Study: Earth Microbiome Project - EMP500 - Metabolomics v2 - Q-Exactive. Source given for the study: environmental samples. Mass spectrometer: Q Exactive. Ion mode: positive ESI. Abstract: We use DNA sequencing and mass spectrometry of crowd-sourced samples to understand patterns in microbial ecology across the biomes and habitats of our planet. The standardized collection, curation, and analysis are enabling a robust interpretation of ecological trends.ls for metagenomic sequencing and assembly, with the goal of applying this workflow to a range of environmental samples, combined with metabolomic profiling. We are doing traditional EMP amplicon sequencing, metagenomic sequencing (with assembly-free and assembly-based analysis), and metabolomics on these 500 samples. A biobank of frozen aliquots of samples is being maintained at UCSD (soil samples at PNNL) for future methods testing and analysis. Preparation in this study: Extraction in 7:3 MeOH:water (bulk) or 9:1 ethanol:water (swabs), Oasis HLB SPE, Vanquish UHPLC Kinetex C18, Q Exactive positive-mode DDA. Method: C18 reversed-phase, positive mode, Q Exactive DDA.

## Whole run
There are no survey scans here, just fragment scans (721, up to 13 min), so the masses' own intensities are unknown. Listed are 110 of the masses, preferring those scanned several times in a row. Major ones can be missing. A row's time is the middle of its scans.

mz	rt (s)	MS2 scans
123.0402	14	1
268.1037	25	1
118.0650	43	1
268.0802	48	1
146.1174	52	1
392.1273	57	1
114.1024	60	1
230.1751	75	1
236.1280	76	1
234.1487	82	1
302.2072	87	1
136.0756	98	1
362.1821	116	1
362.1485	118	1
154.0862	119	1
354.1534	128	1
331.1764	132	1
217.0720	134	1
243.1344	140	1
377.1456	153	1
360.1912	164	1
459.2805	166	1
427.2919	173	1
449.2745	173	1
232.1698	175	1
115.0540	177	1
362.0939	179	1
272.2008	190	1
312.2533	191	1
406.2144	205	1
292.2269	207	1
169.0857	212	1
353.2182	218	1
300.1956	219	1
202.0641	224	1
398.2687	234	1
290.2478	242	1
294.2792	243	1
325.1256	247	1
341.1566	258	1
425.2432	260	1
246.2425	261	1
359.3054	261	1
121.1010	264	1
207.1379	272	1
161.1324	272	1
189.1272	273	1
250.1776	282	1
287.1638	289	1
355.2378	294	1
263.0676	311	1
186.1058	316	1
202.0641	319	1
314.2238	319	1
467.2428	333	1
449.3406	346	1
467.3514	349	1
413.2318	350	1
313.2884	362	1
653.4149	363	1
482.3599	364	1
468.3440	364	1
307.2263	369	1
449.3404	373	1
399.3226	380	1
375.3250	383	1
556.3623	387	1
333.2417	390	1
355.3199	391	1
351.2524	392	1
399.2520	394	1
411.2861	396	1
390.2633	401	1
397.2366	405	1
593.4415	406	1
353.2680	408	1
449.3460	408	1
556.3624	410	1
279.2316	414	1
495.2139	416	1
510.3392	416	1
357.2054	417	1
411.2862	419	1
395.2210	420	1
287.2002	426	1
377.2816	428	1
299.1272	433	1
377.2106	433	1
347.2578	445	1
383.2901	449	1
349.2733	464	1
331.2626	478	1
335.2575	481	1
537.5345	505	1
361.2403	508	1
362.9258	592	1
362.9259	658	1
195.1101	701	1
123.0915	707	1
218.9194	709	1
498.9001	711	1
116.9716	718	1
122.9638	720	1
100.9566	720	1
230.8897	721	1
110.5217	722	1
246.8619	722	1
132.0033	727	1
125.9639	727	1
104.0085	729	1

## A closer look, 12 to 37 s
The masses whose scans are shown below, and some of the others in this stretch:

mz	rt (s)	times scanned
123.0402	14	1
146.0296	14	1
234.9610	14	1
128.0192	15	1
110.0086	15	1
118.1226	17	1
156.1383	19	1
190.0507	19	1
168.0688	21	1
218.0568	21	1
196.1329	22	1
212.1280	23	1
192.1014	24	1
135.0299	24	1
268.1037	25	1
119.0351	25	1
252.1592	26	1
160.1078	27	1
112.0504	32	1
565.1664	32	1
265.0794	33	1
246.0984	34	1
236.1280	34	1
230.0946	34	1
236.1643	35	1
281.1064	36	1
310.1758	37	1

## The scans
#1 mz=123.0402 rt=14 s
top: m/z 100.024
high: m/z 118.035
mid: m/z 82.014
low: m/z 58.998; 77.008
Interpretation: Likely magnesium adduct ion: MgC4H7N2O+.

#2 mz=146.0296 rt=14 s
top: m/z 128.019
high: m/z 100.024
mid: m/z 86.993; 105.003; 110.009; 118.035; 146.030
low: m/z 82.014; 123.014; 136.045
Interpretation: Likely magnesium adduct ion: MgC3H8NO4+.

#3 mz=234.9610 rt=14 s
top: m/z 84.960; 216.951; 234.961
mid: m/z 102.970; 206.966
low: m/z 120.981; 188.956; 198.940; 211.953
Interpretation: Reads as inorganic or metal-containing ion.

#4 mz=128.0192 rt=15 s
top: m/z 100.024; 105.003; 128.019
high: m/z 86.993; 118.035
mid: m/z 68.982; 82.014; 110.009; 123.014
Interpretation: Likely magnesium adduct ion: MgC3H6NO3+.

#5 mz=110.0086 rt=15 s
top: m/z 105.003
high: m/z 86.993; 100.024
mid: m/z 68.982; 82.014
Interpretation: Likely magnesium adduct ion: MgC3H4NO2+.

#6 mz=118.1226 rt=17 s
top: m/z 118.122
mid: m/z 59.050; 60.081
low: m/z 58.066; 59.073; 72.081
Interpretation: Tentatively 2-methylcholine, CC(O)C[N+](C)(C)C (C6H16NO, [M]+). Likely class: Organonitrogen compounds.
Candidates for C6H16NO [M]+, with the chance of each: 2-methylcholine, CC(O)C[N+](C)(C)C, p=0.66; 3-hydroxypropyl(trimethyl)azanium, C[N+](C)(C)CCCO, p=0.07; none of these, p=0.27
Fragment ions: m/z 118.122 precursor; m/z 72.081 C4H10N+ loss of C2H6O; m/z 60.081 C3H10N+ loss of C3H6O; m/z 59.050 C3H7O+ loss of C3H9N; m/z 58.066 C3H8N+ loss of C3H8O

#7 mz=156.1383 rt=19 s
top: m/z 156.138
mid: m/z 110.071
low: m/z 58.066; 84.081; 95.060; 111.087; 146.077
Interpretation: Composition C9H18NO+; not identified further. This scan alone may not settle the call.

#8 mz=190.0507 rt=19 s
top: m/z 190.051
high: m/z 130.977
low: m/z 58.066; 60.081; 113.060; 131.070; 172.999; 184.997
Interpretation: Ion formula probably C5H13NNaO3S+.
Candidates for C5H13NO3S [M+Na]+, with the chance of each: trimethyl(2-sulfoethyl)azanium, C[N+](C)(C)CCS(=O)(=O)[O-], p=0.25; 2-(propylamino)ethanesulfonic acid, CCCNCCS(=O)(=O)O, p=0.05; none of these, p=0.70
Fragment ions: m/z 190.051 precursor; m/z 130.977 C2H4NaO3S+ loss of C3H9N; m/z 60.081 C3H10N+; m/z 58.066 C3H8N+

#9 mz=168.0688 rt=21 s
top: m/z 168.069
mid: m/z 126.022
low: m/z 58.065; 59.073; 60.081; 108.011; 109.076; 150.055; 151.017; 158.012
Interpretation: [M+H]+ of C5H13NO3S; a weak lead is 2-(propylamino)ethanesulfonic acid, CCCNCCS(=O)(=O)O or something close to it.
Candidates for C5H13NO3S [M+H]+, with the chance of each: 2-(propylamino)ethanesulfonic acid, CCCNCCS(=O)(=O)O, p=0.37; none of these, p=0.63
Fragment ions: m/z 168.069 precursor; m/z 126.022 C2H8NO3S+ loss of C3H6; m/z 108.011 C2H6NO2S+ loss of C3H8O; m/z 60.081 C3H10N+; m/z 58.065 C3H8N+

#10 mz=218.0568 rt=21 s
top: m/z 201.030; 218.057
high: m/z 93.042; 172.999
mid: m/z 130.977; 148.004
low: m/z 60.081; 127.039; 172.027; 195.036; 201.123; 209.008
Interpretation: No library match. Candidate ion formulas, none certain: C5H13N3NaO3S+, score 0.51; C8H13NO4P+, score 0.27. If right, neutral C5H13N3O3S, [M+Na]+. Under C5H13N3NaO3S+: fragments: 201.030 C5H10N2NaO3S+, 172.999 C3H6N2NaO3S+, 148.004 C2H7NNaO3S+, 130.977 C2H4NaO3S+, 93.042 C3H6N2Na+, 60.081 C3H10N+. Precursor loses NH3 to 201.030, C2H7N to 172.999.

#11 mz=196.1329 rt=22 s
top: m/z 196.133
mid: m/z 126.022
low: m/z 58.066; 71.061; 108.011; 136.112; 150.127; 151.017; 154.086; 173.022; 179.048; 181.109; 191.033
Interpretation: Ion formula probably C11H18NO2+.

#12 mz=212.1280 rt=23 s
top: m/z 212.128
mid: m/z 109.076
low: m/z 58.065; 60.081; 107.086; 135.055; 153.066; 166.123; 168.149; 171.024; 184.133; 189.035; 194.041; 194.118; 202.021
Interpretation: C11H18NO3+; most likely C11H17NO3 as [M+H]+. No structure assigned.

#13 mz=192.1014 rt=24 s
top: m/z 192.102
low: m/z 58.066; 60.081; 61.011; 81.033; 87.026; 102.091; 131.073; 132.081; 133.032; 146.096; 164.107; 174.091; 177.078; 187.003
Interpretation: Composition C11H14NO2+; not identified further.

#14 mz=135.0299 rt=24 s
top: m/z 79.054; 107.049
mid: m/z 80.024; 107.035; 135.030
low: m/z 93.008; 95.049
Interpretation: Ion formula probably C5H3N4O+. Another ion of the same compound would help confirm this. Some main peaks are unassigned, so the spectrum may be mixed.

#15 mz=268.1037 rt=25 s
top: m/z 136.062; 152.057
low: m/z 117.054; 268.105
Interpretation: Likely Adenosine, Nc1ncnc2c1ncn2C1OC(CO)C(O)C1O or a close isomer (C10H13N5O4, [M+H]+).
Candidates for C10H13N5O4 [M+H]+, with the chance of each: Adenosine, Nc1ncnc2c1ncn2C1OC(CO)C(O)C1O, p=0.41; none of these, p=0.59
Fragment ions: m/z 268.105 precursor; m/z 152.057 C5H6N5O+; m/z 136.062 C5H6N5+; m/z 117.054 C5H9O3+

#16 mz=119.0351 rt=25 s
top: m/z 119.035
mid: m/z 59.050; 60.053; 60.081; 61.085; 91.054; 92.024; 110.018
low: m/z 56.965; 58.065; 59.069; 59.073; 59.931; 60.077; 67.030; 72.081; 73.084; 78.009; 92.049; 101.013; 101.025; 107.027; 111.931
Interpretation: Ion formula probably C5H3N4+. Another ion of the same compound would help confirm this.

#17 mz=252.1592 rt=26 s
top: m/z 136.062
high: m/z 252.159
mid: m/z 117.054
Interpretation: Ion formula probably C14H22NO3+. This scan alone may not settle the call. Some main peaks are unassigned, so the spectrum may be mixed.

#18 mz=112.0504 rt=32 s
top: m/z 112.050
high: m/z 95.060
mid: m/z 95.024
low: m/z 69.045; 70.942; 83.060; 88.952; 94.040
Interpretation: Composition C4H6N3O+; not identified further.

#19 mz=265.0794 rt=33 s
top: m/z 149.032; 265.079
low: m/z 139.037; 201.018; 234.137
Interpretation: [M+Na]+ of C10H14N2O5, probably Thymidine, Cc1cn(C2CC(O)C(CO)O2)c(=O)[nH]c1=O. Likely class: Pyrimidine nucleosides.
Candidates for C10H14N2O5 [M+Na]+, with the chance of each: Thymidine, Cc1cn(C2CC(O)C(CO)O2)c(=O)[nH]c1=O, p=0.76; none of these, p=0.24
Fragment ions: m/z 265.079 precursor; m/z 149.032 C5H6N2NaO2+; m/z 139.037 C5H8NaO3+

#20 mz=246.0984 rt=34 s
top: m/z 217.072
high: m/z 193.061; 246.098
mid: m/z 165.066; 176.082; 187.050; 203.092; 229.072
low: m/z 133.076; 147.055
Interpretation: Tentatively N=C1NC(=O)C(=C2CCNC(=O)c3[nH]ccc32)N1 (C11H11N5O2, [M+H]+).
Candidates for C11H11N5O2 [M+H]+, with the chance of each: N=C1NC(=O)C(=C2CCNC(=O)c3[nH]ccc32)N1, p=0.58; NC1=NC(=C2CNC(=O)c3[nH]ccc3C2)C(=O)N1, p=0.06; none of these, p=0.36
Fragment ions: m/z 246.098 precursor; m/z 229.072 C11H9N4O2+ loss of NH3; m/z 217.072 C10H9N4O2+ loss of CH3N; m/z 203.092 C10H11N4O+ loss of HNCO; m/z 187.050 C10H7N2O2+ loss of CH5N3; m/z 176.082 C9H10N3O+ loss of C2H2N2O; m/z 165.066 C8H9N2O2+ loss of C3H3N3; m/z 147.055 C8H7N2O+ loss of C3H5N3O; m/z 133.076 C8H9N2+

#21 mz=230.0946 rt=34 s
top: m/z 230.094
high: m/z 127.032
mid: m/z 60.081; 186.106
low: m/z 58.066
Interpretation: Putatively Ergothioneine (C9H15N3O2S, [M+H]+): C[N+](C)(C)C(Cc1c[nH]c(=S)[nH]1)C(=O)[O-]. Class: Organic acids and derivatives > Carboxylic acids and derivatives.
Fragment ions: m/z 230.094 precursor; m/z 186.106 C8H16N3S+ loss of CO2; m/z 127.032 C5H7N2S+; m/z 60.081 C3H10N+ protonated trimethylamine

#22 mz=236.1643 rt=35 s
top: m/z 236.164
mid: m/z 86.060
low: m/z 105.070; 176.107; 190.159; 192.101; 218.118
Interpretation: C14H22NO2+; most likely C14H21NO2 as [M+H]+. No structure assigned.
Fragment ions: m/z 236.164 precursor; m/z 192.101 C11H14NO2+ loss of C3H8; m/z 190.159 C13H20N+ loss of CH2O2; m/z 176.107 C11H14NO+ loss of C3H8O; m/z 105.070 C8H9+; m/z 86.060 C4H8NO+

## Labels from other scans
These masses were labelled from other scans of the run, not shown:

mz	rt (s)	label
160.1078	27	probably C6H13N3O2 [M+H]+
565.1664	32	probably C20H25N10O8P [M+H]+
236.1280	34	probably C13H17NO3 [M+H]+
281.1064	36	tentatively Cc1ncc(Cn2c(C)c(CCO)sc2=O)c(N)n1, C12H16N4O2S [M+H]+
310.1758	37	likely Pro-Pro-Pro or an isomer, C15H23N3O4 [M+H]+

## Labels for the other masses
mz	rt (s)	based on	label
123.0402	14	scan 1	probably a magnesium adduct ion
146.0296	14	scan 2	probably a magnesium adduct ion
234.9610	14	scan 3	probably an inorganic or metal-containing ion
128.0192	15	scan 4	probably a magnesium adduct ion
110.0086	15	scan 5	probably a magnesium adduct ion
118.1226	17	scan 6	tentatively 2-methylcholine, C6H16NO [M]+
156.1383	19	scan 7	probably C9H18NO+
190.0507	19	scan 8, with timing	probably [M+Na]+ of the molecule that gives 168.0688 (tentatively 2-(propylamino)ethanesulfonic acid or an isomer)
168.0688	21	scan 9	tentatively 2-(propylamino)ethanesulfonic acid or an isomer, C5H13NO3S [M+H]+
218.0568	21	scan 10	unknown
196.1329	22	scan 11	tentatively C11H18NO2+
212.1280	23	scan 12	probably C11H17NO3 [M+H]+
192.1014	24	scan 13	probably C11H14NO2+
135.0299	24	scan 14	tentatively C5H3N4O+ (the spectrum may be mixed)
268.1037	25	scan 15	likely Adenosine or an isomer, C10H13N5O4 [M+H]+
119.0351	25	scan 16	tentatively C5H3N4+
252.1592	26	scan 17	tentatively C14H22NO3+ (the spectrum may be mixed)
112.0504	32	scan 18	probably C4H6N3O+
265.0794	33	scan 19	likely Thymidine, C10H14N2O5 [M+Na]+
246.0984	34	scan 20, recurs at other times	tentatively N=C1NC(=O)C(=C2CCNC(=O)c3[nH]ccc32)N1, C11H11N5O2 [M+H]+ (perhaps background, or a peak's tail)
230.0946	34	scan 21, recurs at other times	putatively Ergothioneine, C9H15N3O2S [M+H]+ (perhaps background, or a peak's tail)
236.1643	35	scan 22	probably C14H21NO2 [M+H]+

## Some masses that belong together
- At 21 s, 2 masses probably come from one molecule, tentatively 2-(propylamino)ethanesulfonic acid or an isomer (C5H13NO3S): 168.0688 [M+H]+ and 190.0507 [M+Na]+.